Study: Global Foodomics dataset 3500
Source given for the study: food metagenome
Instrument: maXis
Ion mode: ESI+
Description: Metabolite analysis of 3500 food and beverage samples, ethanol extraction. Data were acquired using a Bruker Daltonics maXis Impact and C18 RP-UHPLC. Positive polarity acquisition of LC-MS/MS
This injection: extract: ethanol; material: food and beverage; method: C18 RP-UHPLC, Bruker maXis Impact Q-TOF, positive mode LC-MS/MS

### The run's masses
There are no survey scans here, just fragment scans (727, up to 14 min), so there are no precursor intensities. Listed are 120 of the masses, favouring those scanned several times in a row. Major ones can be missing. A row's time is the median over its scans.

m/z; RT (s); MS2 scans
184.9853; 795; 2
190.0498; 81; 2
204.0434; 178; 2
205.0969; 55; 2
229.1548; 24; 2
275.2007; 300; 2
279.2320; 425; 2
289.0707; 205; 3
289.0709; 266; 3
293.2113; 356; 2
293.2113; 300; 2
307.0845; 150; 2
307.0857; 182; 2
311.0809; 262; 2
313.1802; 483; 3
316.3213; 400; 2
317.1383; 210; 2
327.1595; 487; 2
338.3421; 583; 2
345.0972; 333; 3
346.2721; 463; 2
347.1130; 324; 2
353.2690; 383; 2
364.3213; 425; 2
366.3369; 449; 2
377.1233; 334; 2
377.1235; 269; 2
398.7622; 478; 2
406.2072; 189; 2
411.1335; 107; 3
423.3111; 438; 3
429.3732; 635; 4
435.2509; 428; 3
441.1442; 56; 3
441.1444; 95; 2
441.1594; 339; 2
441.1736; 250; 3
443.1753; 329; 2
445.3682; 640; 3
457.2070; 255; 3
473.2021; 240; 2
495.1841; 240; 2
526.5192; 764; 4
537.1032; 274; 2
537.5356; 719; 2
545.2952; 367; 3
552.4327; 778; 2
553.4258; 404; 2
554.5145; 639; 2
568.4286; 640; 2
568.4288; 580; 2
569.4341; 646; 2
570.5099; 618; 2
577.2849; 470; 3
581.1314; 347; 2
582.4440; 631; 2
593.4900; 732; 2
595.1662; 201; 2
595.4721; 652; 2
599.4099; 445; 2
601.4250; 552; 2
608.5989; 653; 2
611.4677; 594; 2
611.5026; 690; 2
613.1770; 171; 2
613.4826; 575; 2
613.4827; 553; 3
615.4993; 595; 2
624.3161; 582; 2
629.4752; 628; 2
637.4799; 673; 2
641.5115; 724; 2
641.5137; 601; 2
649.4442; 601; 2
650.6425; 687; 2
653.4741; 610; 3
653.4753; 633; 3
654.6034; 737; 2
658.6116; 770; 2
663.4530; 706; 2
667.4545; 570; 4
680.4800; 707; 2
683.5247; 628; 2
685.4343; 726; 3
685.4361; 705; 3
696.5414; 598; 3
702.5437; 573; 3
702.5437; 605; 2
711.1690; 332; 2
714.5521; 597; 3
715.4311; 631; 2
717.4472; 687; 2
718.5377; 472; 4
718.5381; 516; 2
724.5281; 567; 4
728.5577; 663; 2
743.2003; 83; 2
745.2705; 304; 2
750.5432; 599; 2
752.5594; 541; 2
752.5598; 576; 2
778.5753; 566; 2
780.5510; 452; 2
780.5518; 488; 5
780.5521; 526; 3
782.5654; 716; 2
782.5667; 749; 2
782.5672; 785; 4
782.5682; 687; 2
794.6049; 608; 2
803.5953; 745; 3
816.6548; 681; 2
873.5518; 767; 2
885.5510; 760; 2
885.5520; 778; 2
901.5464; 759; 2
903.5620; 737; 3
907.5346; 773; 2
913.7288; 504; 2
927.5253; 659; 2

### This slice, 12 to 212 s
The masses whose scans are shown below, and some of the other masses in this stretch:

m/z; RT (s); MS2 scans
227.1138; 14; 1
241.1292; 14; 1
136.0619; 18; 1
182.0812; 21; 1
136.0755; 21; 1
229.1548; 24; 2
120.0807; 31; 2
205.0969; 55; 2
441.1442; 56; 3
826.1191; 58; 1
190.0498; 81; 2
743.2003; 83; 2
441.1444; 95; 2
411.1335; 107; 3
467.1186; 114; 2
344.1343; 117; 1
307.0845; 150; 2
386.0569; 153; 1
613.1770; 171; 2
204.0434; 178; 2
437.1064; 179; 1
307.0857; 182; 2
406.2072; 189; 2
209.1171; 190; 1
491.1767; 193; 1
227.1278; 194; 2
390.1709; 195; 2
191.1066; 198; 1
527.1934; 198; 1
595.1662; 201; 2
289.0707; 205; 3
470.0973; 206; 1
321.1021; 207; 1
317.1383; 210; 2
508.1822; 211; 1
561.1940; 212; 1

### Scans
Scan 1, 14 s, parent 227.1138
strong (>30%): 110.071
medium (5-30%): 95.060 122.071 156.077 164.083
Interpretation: Putatively Carnosine (C9H14N4O3, [M+H]+): NCCC(O)=NC(Cc1cnc[nH]1)C(=O)O.
Peak formulas, by exact mass:
  156.077 C6H10N3O2+ (C3H5NO lost)
  122.071 C6H8N3+
  110.071 C5H8N3+ histidine immonium
  95.060 C5H7N2+

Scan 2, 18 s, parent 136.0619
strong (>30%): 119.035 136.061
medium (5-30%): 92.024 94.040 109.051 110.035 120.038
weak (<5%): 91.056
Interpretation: Putatively Adenine (C5H5N5, [M+H]+): Nc1ncnc2[nH]cnc12.
Peak formulas, by exact mass:
  136.061 C5H6N5+ (precursor)
  119.035 C5H3N4+ (NH3 lost)
  109.051 C4H5N4+ (HCN lost)
  94.040 C4H4N3+ (CH2N2 lost)
  92.024 C4H2N3+ (CH4N2 lost)

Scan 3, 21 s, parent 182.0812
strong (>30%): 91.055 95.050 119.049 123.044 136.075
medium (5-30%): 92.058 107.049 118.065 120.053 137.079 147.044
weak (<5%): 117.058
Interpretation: Neutral formula C9H11NO3 ([M+H]+); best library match Tyrosine, SMILES NC(Cc1ccc(O)cc1)C(=O)O. Regioisomers cannot be ruled out by MS2.
Peak formulas, by exact mass:
  147.044 C9H7O2+ (H2O + NH3 lost)
  136.075 C8H10NO+ tyrosine immonium
  123.044 C7H7O2+ (C2H5NO lost)
  119.049 C8H7O+ (CH5NO2 lost)
  118.065 C8H8N+ (CH2O2 + H2O lost)
  107.049 C7H7O+ hydroxybenzyl
  95.050 C6H7O+ (*c1ccc(O)cc1)
  91.055 C7H7+ benzyl/tropylium

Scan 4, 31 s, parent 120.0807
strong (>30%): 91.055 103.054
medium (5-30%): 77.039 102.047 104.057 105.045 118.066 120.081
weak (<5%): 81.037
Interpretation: Composition C8H10N+; not identified further.
Peak formulas, by exact mass:
  120.081 C8H10N+ (precursor)
  103.054 C8H7+ (NH3 lost)
  91.055 C7H7+ (CH3N lost)
  77.039 C6H5+ (C2H5N lost)

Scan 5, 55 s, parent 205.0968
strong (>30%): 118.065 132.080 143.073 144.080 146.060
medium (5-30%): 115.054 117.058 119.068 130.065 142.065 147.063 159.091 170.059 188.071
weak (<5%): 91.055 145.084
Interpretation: Level 2: Tryptophan | C11H12N2O2 | [M+H]+ | NC(Cc1c[nH]c2ccccc12)C(=O)O.
Peak formulas, by exact mass:
  188.071 C11H10NO2+ (NH3 lost)
  170.059 C11H8NO+ (H2O + NH3 lost)
  159.091 C10H11N2+ tryptophan immonium
  146.060 C9H8NO+ (C2H5NO lost)
  144.080 C10H10N+ (CH3NO2 lost)
  143.073 C10H9N+•
  142.065 C10H8N+ (CH5NO2 lost)
  132.080 C9H10N+ (*Cc1c[nH]c2ccccc12)
  130.065 C9H8N+ indolylmethyl (quinolinium)
  118.065 C8H8N+ (*c1c[nH]c2ccccc12)
  117.058 C8H7N+•
  115.054 C9H7+ (C2H6N2O2 lost)
  91.055 C7H7+

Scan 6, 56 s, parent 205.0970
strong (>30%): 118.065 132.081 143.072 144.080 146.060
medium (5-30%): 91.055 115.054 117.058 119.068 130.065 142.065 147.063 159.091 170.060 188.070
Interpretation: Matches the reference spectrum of Tryptophan. Formula C11H12N2O2, ion [M+H]+, structure NC(Cc1c[nH]c2ccccc12)C(=O)O. Isomers are not excluded. Belongs to Organoheterocyclic compounds / Indoles and derivatives.
Peak formulas, by exact mass:
  188.070 C11H10NO2+ (NH3 lost)
  170.060 C11H8NO+ (H2O + NH3 lost)
  159.091 C10H11N2+ tryptophan immonium
  146.060 C9H8NO+ (C2H5NO lost)
  144.080 C10H10N+ (CH3NO2 lost)
  143.072 C10H9N+•
  142.065 C10H8N+ (CH5NO2 lost)
  132.081 C9H10N+ (*Cc1c[nH]c2ccccc12)
  130.065 C9H8N+ indolylmethyl (quinolinium)
  118.065 C8H8N+ (*c1c[nH]c2ccccc12)
  117.058 C8H7N+•
  115.054 C9H7+ (C2H6N2O2 lost)
  91.055 C7H7+

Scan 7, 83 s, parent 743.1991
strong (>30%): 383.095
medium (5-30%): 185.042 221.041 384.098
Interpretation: Best ion formula, uncertain: C30H40NaO20+.
Peak formulas, by exact mass:
  383.095 C15H20NaO10+
  185.042 C6H10NaO5+

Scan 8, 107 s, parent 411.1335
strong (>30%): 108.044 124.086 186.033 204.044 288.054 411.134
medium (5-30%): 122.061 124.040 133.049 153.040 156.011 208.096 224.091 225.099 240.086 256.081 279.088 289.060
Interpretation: Likely formula C17H22N4O6S ([M+H]+, ion C17H23N4O6S+).
Structure candidates for C17H22N4O6S [M+H]+, most likely first:
  Cc1cc(C)nc(NS(=O)(=O)c2ccc(NC3OCC(O)C(O)C3O)cc2)n1 (in silico) (16%)
  Cc1cc(C)nc(NS(=O)(=O)c2ccc(NC3OC(CO)C(O)C3O)cc2)n1 (in silico) (4%)
  other (80%)
Peak formulas, by exact mass:
  411.134 C17H23N4O6S+ (precursor)
  288.054 C11H14NO6S+
  279.088 C15H11N4O2+
  256.081 C11H14NO6+
  240.086 C11H14NO5+
  224.091 C11H14NO4+
  208.096 C11H14NO3+
  186.033 C6H8N3O2S+
  156.011 C6H6NO2S+
  153.040 C5H5N4O2+
  133.049 C5H9O4+
  124.086 C6H10N3+
  124.040 C6H6NO2+
  108.044 C6H6NO+

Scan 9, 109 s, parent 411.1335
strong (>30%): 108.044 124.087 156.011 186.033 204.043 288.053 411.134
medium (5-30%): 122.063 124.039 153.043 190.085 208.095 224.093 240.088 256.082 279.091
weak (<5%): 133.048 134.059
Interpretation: Likely formula C17H22N4O6S ([M+H]+, ion C17H23N4O6S+).
Structure candidates for C17H22N4O6S [M+H]+, most likely first:
  Cc1cc(C)nc(NS(=O)(=O)c2ccc(NC3OCC(O)C(O)C3O)cc2)n1 (in silico) (16%)
  Cc1cc(C)nc(NS(=O)(=O)c2ccc(NC3OC(CO)C(O)C3O)cc2)n1 (in silico) (4%)
  other (80%)
Peak formulas, by exact mass:
  411.134 C17H23N4O6S+ (precursor)
  288.053 C11H14NO6S+
  279.091 C12H15N4O2S+
  256.082 C11H14NO6+
  208.095 C9H12N4O2+•
  156.011 C6H6NO2S+
  124.087 C6H10N3+
  124.039 C6H6NO2+
  122.063 C4H12NOS+
  108.044 C6H6NO+

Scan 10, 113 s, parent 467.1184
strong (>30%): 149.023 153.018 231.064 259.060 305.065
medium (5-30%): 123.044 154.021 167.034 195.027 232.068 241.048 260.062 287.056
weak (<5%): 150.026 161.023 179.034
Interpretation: [M+H]+ of C21H22O12: Taxifolin 7-glucoside, O=C1c2c(O)cc(OC3OC(CO)C(O)C(O)C3O)cc2OC(c2ccc(O)c(O)c2)C1O, or an isomer much like it. Likely class: Flavonoids.
Structure candidates for C21H22O12 [M+H]+, most likely first:
  Taxifolin 7-glucoside, O=C1c2c(O)cc(OC3OC(CO)C(O)C(O)C3O)cc2OC(c2ccc(O)c(O)c2)C1O (8%)
  Taxifolin-3-glucoside, O=C1c2c(O)cc(O)cc2OC(c2ccc(O)c(O)c2)C1OC1OC(CO)C(O)C(O)C1O (5%)
  O=C1c2c(O)cc(O)cc2OC(c2ccc(O)c(OC3OC(CO)C(O)C(O)C3O)c2)C1O (4%)
  other (83%)
Peak formulas, by exact mass:
  305.065 C15H13O7+
  287.056 C15H11O6+
  259.060 C14H11O5+
  231.064 C13H11O4+
  179.034 C9H7O4+
  167.034 C8H7O4+
  161.023 C9H5O3+
  153.018 C7H5O4+
  149.023 C8H5O3+
  123.044 C7H7O2+

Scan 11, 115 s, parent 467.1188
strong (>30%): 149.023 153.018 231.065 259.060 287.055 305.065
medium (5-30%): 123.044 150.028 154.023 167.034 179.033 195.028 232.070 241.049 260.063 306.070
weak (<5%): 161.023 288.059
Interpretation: [M+H]+ of C21H22O12: Taxifolin 7-glucoside, O=C1c2c(O)cc(OC3OC(CO)C(O)C(O)C3O)cc2OC(c2ccc(O)c(O)c2)C1O, or an isomer much like it. Likely class: Flavonoids.
Structure candidates for C21H22O12 [M+H]+, most likely first:
  Taxifolin 7-glucoside, O=C1c2c(O)cc(OC3OC(CO)C(O)C(O)C3O)cc2OC(c2ccc(O)c(O)c2)C1O (8%)
  Taxifolin-3-glucoside, O=C1c2c(O)cc(O)cc2OC(c2ccc(O)c(O)c2)C1OC1OC(CO)C(O)C(O)C1O (5%)
  O=C1c2c(O)cc(O)cc2OC(c2ccc(O)c(OC3OC(CO)C(O)C(O)C3O)c2)C1O (4%)
  other (83%)
Peak formulas, by exact mass:
  305.065 C15H13O7+
  287.055 C15H11O6+
  259.060 C14H11O5+
  241.049 C14H9O4+
  231.065 C13H11O4+
  195.028 C9H7O5+
  179.033 C9H7O4+
  167.034 C8H7O4+
  161.023 C9H5O3+
  153.018 C7H5O4+
  149.023 C8H5O3+
  123.044 C7H7O2+

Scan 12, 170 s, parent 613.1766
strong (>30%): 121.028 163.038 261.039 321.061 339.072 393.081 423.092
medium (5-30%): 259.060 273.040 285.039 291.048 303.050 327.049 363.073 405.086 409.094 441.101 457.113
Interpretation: Likely formula C27H32O16 ([M+H]+, ion C27H33O16+).
Structure candidates for C27H32O16 [M+H]+, most likely first:
  O=C(CC(=O)c1c(O)c(C2OC(CO)C(O)C(O)C2O)c(O)c(C2OC(CO)C(O)C(O)C2O)c1O)c1ccc(O)cc1 (48%)
  O=C1CC(O)(c2ccc(O)cc2)Oc2c1c(O)c(C1OC(CO)C(O)C(O)C1O)c(O)c2C1OC(CO)C(O)C(O)C1O (11%)
  other (41%)
Peak formulas, by exact mass:
  441.101 C19H21O12+
  423.092 C19H19O11+
  393.081 C18H17O10+
  339.072 C15H15O9+
  327.049 C17H11O7+
  321.061 C15H13O8+
  303.050 C15H11O7+
  285.039 C15H9O6+
  273.040 C14H9O6+
  261.039 C13H9O6+
  259.060 C14H11O5+
  121.028 C7H5O2+

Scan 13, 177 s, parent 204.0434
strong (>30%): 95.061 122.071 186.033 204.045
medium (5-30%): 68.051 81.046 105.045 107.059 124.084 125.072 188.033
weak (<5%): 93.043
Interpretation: Likely formula C6H9N3O3S ([M+H]+, ion C6H10N3O3S+).
Peak formulas, by exact mass:
  204.045 C6H10N3O3S+ (precursor)
  186.033 C6H8N3O2S+ (H2O lost)
  125.072 C6H9N2O+ (HNO2S lost)
  122.071 C6H8N3+ (H2O3S lost)
  105.045 C6H5N2+
  95.061 C5H7N2+

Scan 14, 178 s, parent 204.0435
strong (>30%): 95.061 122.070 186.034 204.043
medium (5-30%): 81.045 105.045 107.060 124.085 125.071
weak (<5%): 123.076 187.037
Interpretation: Likely formula C6H9N3O3S ([M+H]+, ion C6H10N3O3S+).
Peak formulas, by exact mass:
  204.043 C6H10N3O3S+ (precursor)
  186.034 C6H8N3O2S+ (H2O lost)
  125.071 C6H9N2O+ (HNO2S lost)
  122.070 C6H8N3+ (H2O3S lost)
  107.060 C6H7N2+ (H3NO3S lost)
  105.045 C6H5N2+
  95.061 C5H7N2+
  81.045 C4H5N2+

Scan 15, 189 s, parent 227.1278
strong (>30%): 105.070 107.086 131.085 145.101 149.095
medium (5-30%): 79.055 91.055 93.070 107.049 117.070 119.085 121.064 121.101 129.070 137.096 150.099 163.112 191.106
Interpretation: Neutral formula C12H18O4 ([M+H]+); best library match 12-hydroxyjasmonic acid, SMILES O=C(O)CC1CCC(=O)C1CC=CCCO. Compound class: Lipids and lipid-like molecules / Fatty Acyls.
Peak formulas, by exact mass:
  191.106 C12H15O2+ (2 H2O lost)
  163.112 C11H15O+ (CH2O2 + H2O lost)
  149.095 C10H13O+ (C2H6O3 lost)
  145.101 C11H13+
  137.096 C9H13O+ (C3H6O3 lost)
  131.085 C10H11+
  129.070 C10H9+
  121.101 C9H13+
  121.064 C8H9O+
  119.085 C9H11+
  117.070 C9H9+
  107.086 C8H11+
  107.049 C7H7O+
  105.070 C8H9+
  93.070 C7H9+
  91.055 C7H7+
  79.055 C6H7+

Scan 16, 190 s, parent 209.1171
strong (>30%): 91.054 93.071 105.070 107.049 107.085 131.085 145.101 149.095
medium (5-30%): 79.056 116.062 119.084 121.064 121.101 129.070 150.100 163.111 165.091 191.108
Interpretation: Elutes with scan 15, and the two masses fit one molecule, C12H18O4, as [M+H]+ there and [M+H-H2O]+ here. The ion is then C12H17O3+.
Peak formulas, by exact mass:
  165.091 C10H13O2+ (C2H4O lost)
  163.111 C11H15O+ (CH2O2 lost)
  149.095 C10H13O+ (C2H4O2 lost)
  145.101 C11H13+ (CH2O2 + H2O lost)
  131.085 C10H11+ (C2H6O3 lost)
  129.070 C10H9+
  121.101 C9H13+ (C3H4O3 lost)
  116.062 C9H8+•
  107.085 C8H11+
  107.049 C7H7O+
  105.070 C8H9+
  91.054 C7H7+

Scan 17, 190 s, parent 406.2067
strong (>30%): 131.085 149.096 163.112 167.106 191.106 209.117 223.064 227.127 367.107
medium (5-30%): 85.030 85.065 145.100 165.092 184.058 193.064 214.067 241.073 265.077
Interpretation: Composition C18H32NO9+; not identified further. Likely class: Fatty Acyls.
Peak formulas, by exact mass:
  227.127 C12H19O4+
  223.064 C14H9NO2+•
  209.117 C12H17O3+
  193.064 C14H9O+
  191.106 C12H15O2+
  167.106 C10H15O2+
  163.112 C11H15O+
  149.096 C10H13O+
  145.100 C11H13+
  131.085 C10H11+
  85.065 C5H9O+

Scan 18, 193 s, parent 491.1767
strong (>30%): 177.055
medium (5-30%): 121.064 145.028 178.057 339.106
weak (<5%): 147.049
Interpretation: Likely formula C21H30O13 ([M+H]+, ion C21H31O13+). Likely class: Fatty Acyls.
Structure candidates for C21H30O13 [M+H]+, most likely first:
  COc1cc(C=CC(=O)OCC2OC(OCC(O)C(O)C(O)CO)C(O)C(O)C2O)ccc1O (in silico) (20%)
  other (80%)
Peak formulas, by exact mass:
  339.106 C16H19O8+
  177.055 C10H9O3+
  145.028 C9H5O2+

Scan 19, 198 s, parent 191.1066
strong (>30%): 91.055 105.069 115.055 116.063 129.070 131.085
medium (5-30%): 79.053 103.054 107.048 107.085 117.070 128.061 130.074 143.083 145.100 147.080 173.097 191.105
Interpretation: Appears at about the same time as scan 15, and together they fit one molecule, C12H18O4, as [M+H]+ there and [M+H-2H2O]+ here. That would make the ion C12H15O2+.
Peak formulas, by exact mass:
  191.105 C12H15O2+ (precursor)
  173.097 C12H13O+ (H2O lost)
  147.080 C10H11O+ (C2H4O lost)
  131.085 C10H11+ (C2H4O2 lost)
  129.070 C10H9+ (C2H6O2 lost)
  117.070 C9H9+ (C3H6O2 lost)
  116.063 C9H8+•
  107.085 C8H11+ (C4H4O2 lost)
  105.069 C8H9+ (C4H6O2 lost)
  103.054 C8H7+ (C4H8O2 lost)
  91.055 C7H7+
  79.053 C6H7+

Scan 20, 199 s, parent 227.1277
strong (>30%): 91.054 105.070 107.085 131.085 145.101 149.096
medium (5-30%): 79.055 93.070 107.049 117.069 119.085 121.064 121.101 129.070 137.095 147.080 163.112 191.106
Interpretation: Level 2: 12-hydroxyjasmonic acid | C12H18O4 | [M+H]+ | C1(CC=CCCO)C(=O)CCC1CC(=O)O. Belongs to Lipids and lipid-like molecules / Fatty Acyls.
Peak formulas, by exact mass:
  191.106 C12H15O2+ (2 H2O lost)
  163.112 C11H15O+ (CH2O2 + H2O lost)
  149.096 C10H13O+ (C2H6O3 lost)
  147.080 C10H11O+
  145.101 C11H13+
  137.095 C9H13O+ (C3H6O3 lost)
  131.085 C10H11+
  129.070 C10H9+
  121.101 C9H13+
  121.064 C8H9O+
  119.085 C9H11+
  117.069 C9H9+
  107.085 C8H11+
  107.049 C7H7O+
  105.070 C8H9+
  93.070 C7H9+
  91.054 C7H7+
  79.055 C6H7+

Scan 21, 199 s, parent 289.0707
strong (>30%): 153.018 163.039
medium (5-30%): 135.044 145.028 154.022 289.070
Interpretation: [M+H]+, C15H12O6, c12c(O)cc(O)cc1OC(c1ccc(O)c(O)c1)CC2=O, Eriodictyol [level 2] Alternative with the same formula: O=C1c2cc(O)cc(O)c2OCC1c1ccc(O)c(O)c1. Belongs to Flavonoids.
Peak formulas, by exact mass:
  289.070 C15H13O6+ (precursor)
  163.039 C9H7O3+
  153.018 C7H5O4+
  145.028 C9H5O2+
  135.044 C8H7O2+

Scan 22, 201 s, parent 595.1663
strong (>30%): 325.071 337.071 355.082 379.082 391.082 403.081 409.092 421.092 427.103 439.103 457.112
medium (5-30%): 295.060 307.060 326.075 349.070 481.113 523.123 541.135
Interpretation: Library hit: Vicenin 2; C27H30O15; [M+H]+; O=c1cc(-c2ccc(O)cc2)oc2c(C3OC(CO)C(O)C(O)C3O)c(O)c(C3OC(CO)C(O)C(O)C3O)c(O)c12. Alternative with the same formula: 5,7-dihydroxy-3-(4-hydroxyphenyl)-6,8-bis[3,4,5-trihydroxy-6-(hydroxymethyl)oxan-2-yl]chromen-4-one (O=c1c(-c2ccc(O)cc2)coc2c(C3OC(CO)C(O)C(O)C3O)c(O)c(C3OC(CO)C(O)C(O)C3O)c(O)c12).
Peak formulas, by exact mass:
  541.135 C27H25O12+ (3 H2O lost)
  523.123 C27H23O11+
  481.113 C25H21O10+
  457.112 C23H21O10+
  427.103 C22H19O9+
  355.082 C19H15O7+
  337.071 C19H13O6+
  325.071 C18H13O6+
  307.060 C18H11O5+
  295.060 C17H11O5+

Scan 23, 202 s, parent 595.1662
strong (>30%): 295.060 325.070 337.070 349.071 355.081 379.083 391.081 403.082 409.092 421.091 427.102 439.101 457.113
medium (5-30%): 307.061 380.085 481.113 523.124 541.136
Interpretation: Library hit: Vicenin 2; C27H30O15; [M+H]+; O=c1cc(-c2ccc(O)cc2)oc2c(C3OC(CO)C(O)C(O)C3O)c(O)c(C3OC(CO)C(O)C(O)C3O)c(O)c12. The isomer 5,7-dihydroxy-3-(4-hydroxyphenyl)-6,8-bis[3,4,5-trihydroxy-6-(hydroxymethyl)oxan-2-yl]chromen-4-one (O=c1c(-c2ccc(O)cc2)coc2c(C3OC(CO)C(O)C(O)C3O)c(O)c(C3OC(CO)C(O)C(O)C3O)c(O)c12) fits about as well. Belongs to Phenylpropanoids and polyketides / Flavonoids.
Peak formulas, by exact mass:
  523.124 C27H23O11+
  481.113 C25H21O10+
  457.113 C23H21O10+
  427.102 C22H19O9+
  355.081 C19H15O7+
  337.070 C19H13O6+
  325.070 C18H13O6+
  307.061 C18H11O5+
  295.060 C17H11O5+

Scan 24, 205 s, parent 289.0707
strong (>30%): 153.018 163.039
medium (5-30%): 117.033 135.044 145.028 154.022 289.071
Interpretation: Level 2: Eriodictyol | C15H12O6 | [M+H]+ | Oc1cc(O)cc2c1C(=O)CC(c1ccc(O)c(O)c1)O2 Alternative with the same formula: O=C1c2cc(O)cc(O)c2OCC1c1ccc(O)c(O)c1. (Phenylpropanoids and polyketides / Flavonoids).
Peak formulas, by exact mass:
  289.071 C15H13O6+ (precursor)
  163.039 C9H7O3+
  153.018 C7H5O4+
  145.028 C9H5O2+
  135.044 C8H7O2+
  117.033 C8H5O+

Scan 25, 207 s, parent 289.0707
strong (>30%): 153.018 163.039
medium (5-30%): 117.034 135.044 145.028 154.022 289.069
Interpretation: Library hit: Eriodictyol; C15H12O6; [M+H]+; O=C1CC(c2ccc(O)c(O)c2)Oc2cc(O)cc(O)c21. Ambiguous: O=C1c2cc(O)cc(O)c2OCC1c1ccc(O)c(O)c1 fits too.
Peak formulas, by exact mass:
  289.069 C15H13O6+ (precursor)
  163.039 C9H7O3+
  153.018 C7H5O4+
  145.028 C9H5O2+
  135.044 C8H7O2+
  117.034 C8H5O+

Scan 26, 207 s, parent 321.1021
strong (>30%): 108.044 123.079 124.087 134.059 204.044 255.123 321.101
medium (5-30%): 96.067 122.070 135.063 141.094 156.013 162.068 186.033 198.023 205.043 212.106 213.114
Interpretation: Level 2: N4-Acetylsulfamethazine | C14H16N4O3S | [M+H]+ | c1c(C)nc(NS(=O)(=O)c2ccc(NC(C)=O)cc2)nc1C.
Peak formulas, by exact mass:
  321.101 C14H17N4O3S+ (precursor)
  255.123 C14H15N4O+ (H2O2S lost)
  213.114 C12H13N4+
  204.044 C6H10N3O3S+
  198.023 C8H8NO3S+ (*S(=O)(=O)c1ccc(NC(C)=O)cc1)
  186.033 C6H8N3O2S+ (*S(=O)(=O)Nc1nc(C)cc(C)n1)
  134.059 C8H8NO+ (*c1ccc(NC(C)=O)cc1)
  124.087 C6H10N3+ (*Nc1nc(C)cc(C)n1)
  123.079 C6H9N3+•
  108.044 C6H6NO+

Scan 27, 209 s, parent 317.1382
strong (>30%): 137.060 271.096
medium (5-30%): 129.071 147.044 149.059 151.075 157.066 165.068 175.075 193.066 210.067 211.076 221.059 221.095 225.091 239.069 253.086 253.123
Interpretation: Likely formula C18H20O5 ([M+H]+, ion C18H21O5+).
Peak formulas, by exact mass:
  271.096 C16H15O4+ (C2H6O lost)
  253.123 C17H17O2+ (CH2O2 + H2O lost)
  253.086 C16H13O3+
  239.069 C15H11O3+
  225.091 C15H13O2+ (C3H8O3 lost)
  221.095 C16H13O+
  221.059 C15H9O2+
  211.076 C14H11O2+
  210.067 C14H10O2+•
  175.075 C11H11O2+
  151.075 C9H11O2+
  149.059 C9H9O2+
  147.044 C9H7O2+
  137.060 C8H9O2+
  129.071 C10H9+

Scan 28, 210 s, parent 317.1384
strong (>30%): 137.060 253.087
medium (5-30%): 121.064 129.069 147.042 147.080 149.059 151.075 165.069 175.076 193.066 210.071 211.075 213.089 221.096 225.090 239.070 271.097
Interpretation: Likely formula C18H20O5 ([M+H]+, ion C18H21O5+).
Structure candidates for C18H20O5 [M+H]+, most likely first:
  COc1cc(C2Cc3cc(CCCO)cc(O)c3O2)ccc1O (in silico) (13%)
  other (87%)
Peak formulas, by exact mass:
  271.097 C16H15O4+ (C2H6O lost)
  253.087 C16H13O3+
  239.070 C15H11O3+
  221.096 C16H13O+
  211.075 C14H11O2+
  165.069 C13H9+
  151.075 C9H11O2+
  149.059 C9H9O2+
  147.080 C10H11O+
  137.060 C8H9O2+
  121.064 C8H9O+

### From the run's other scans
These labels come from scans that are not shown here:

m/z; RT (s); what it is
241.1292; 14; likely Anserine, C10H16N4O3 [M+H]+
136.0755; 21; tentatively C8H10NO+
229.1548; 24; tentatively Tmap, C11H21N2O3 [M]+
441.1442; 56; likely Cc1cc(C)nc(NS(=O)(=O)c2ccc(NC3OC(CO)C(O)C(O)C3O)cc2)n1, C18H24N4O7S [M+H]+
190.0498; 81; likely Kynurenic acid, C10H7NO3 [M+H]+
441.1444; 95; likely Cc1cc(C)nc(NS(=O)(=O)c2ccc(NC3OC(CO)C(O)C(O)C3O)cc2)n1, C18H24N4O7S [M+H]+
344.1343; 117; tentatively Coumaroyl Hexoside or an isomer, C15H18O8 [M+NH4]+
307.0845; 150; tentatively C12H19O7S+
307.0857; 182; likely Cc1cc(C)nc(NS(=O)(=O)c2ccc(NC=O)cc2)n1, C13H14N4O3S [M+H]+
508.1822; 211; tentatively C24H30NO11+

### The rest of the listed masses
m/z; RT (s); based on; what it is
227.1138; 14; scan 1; putatively Carnosine, C9H14N4O3 [M+H]+
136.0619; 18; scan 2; putatively Adenine, C5H5N5 [M+H]+
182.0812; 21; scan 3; putatively Tyrosine, C9H11NO3 [M+H]+
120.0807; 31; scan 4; C8H10N+
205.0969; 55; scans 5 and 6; putatively Tryptophan, C11H12N2O2 [M+H]+
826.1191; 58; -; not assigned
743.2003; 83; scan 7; tentatively C30H40NaO20+
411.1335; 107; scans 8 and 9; probably C17H22N4O6S [M+H]+
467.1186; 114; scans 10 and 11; Taxifolin 7-glucoside or an isomer, C21H22O12 [M+H]+
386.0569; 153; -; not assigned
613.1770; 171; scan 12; probably C27H32O16 [M+H]+
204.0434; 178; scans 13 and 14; probably C6H9N3O3S [M+H]+
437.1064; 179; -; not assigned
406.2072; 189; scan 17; C18H32NO9+
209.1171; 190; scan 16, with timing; probably [M+H-H2O]+ of the molecule that gives 227.1278 (putatively 12-hydroxyjasmonic acid)
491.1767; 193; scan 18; probably C21H30O13 [M+H]+
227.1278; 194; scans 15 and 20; putatively 12-hydroxyjasmonic acid, C12H18O4 [M+H]+
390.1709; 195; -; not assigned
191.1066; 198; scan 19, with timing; probably [M+H-2H2O]+ of the molecule that gives 227.1278 (putatively 12-hydroxyjasmonic acid)
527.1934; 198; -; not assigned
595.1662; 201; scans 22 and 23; putatively Vicenin 2 or an isomer, C27H30O15 [M+H]+
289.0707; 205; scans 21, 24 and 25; putatively Eriodictyol or an isomer, C15H12O6 [M+H]+
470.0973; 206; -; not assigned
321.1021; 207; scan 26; putatively N4-Acetylsulfamethazine, C14H16N4O3S [M+H]+
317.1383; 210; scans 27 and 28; probably C18H20O5 [M+H]+
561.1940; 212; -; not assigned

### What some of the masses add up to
- At 194 s, 3 masses probably come from one molecule, putatively 12-hydroxyjasmonic acid (C12H18O4): 227.1278 [M+H]+, 209.1171 [M+H-H2O]+ and 191.1066 [M+H-2H2O]+.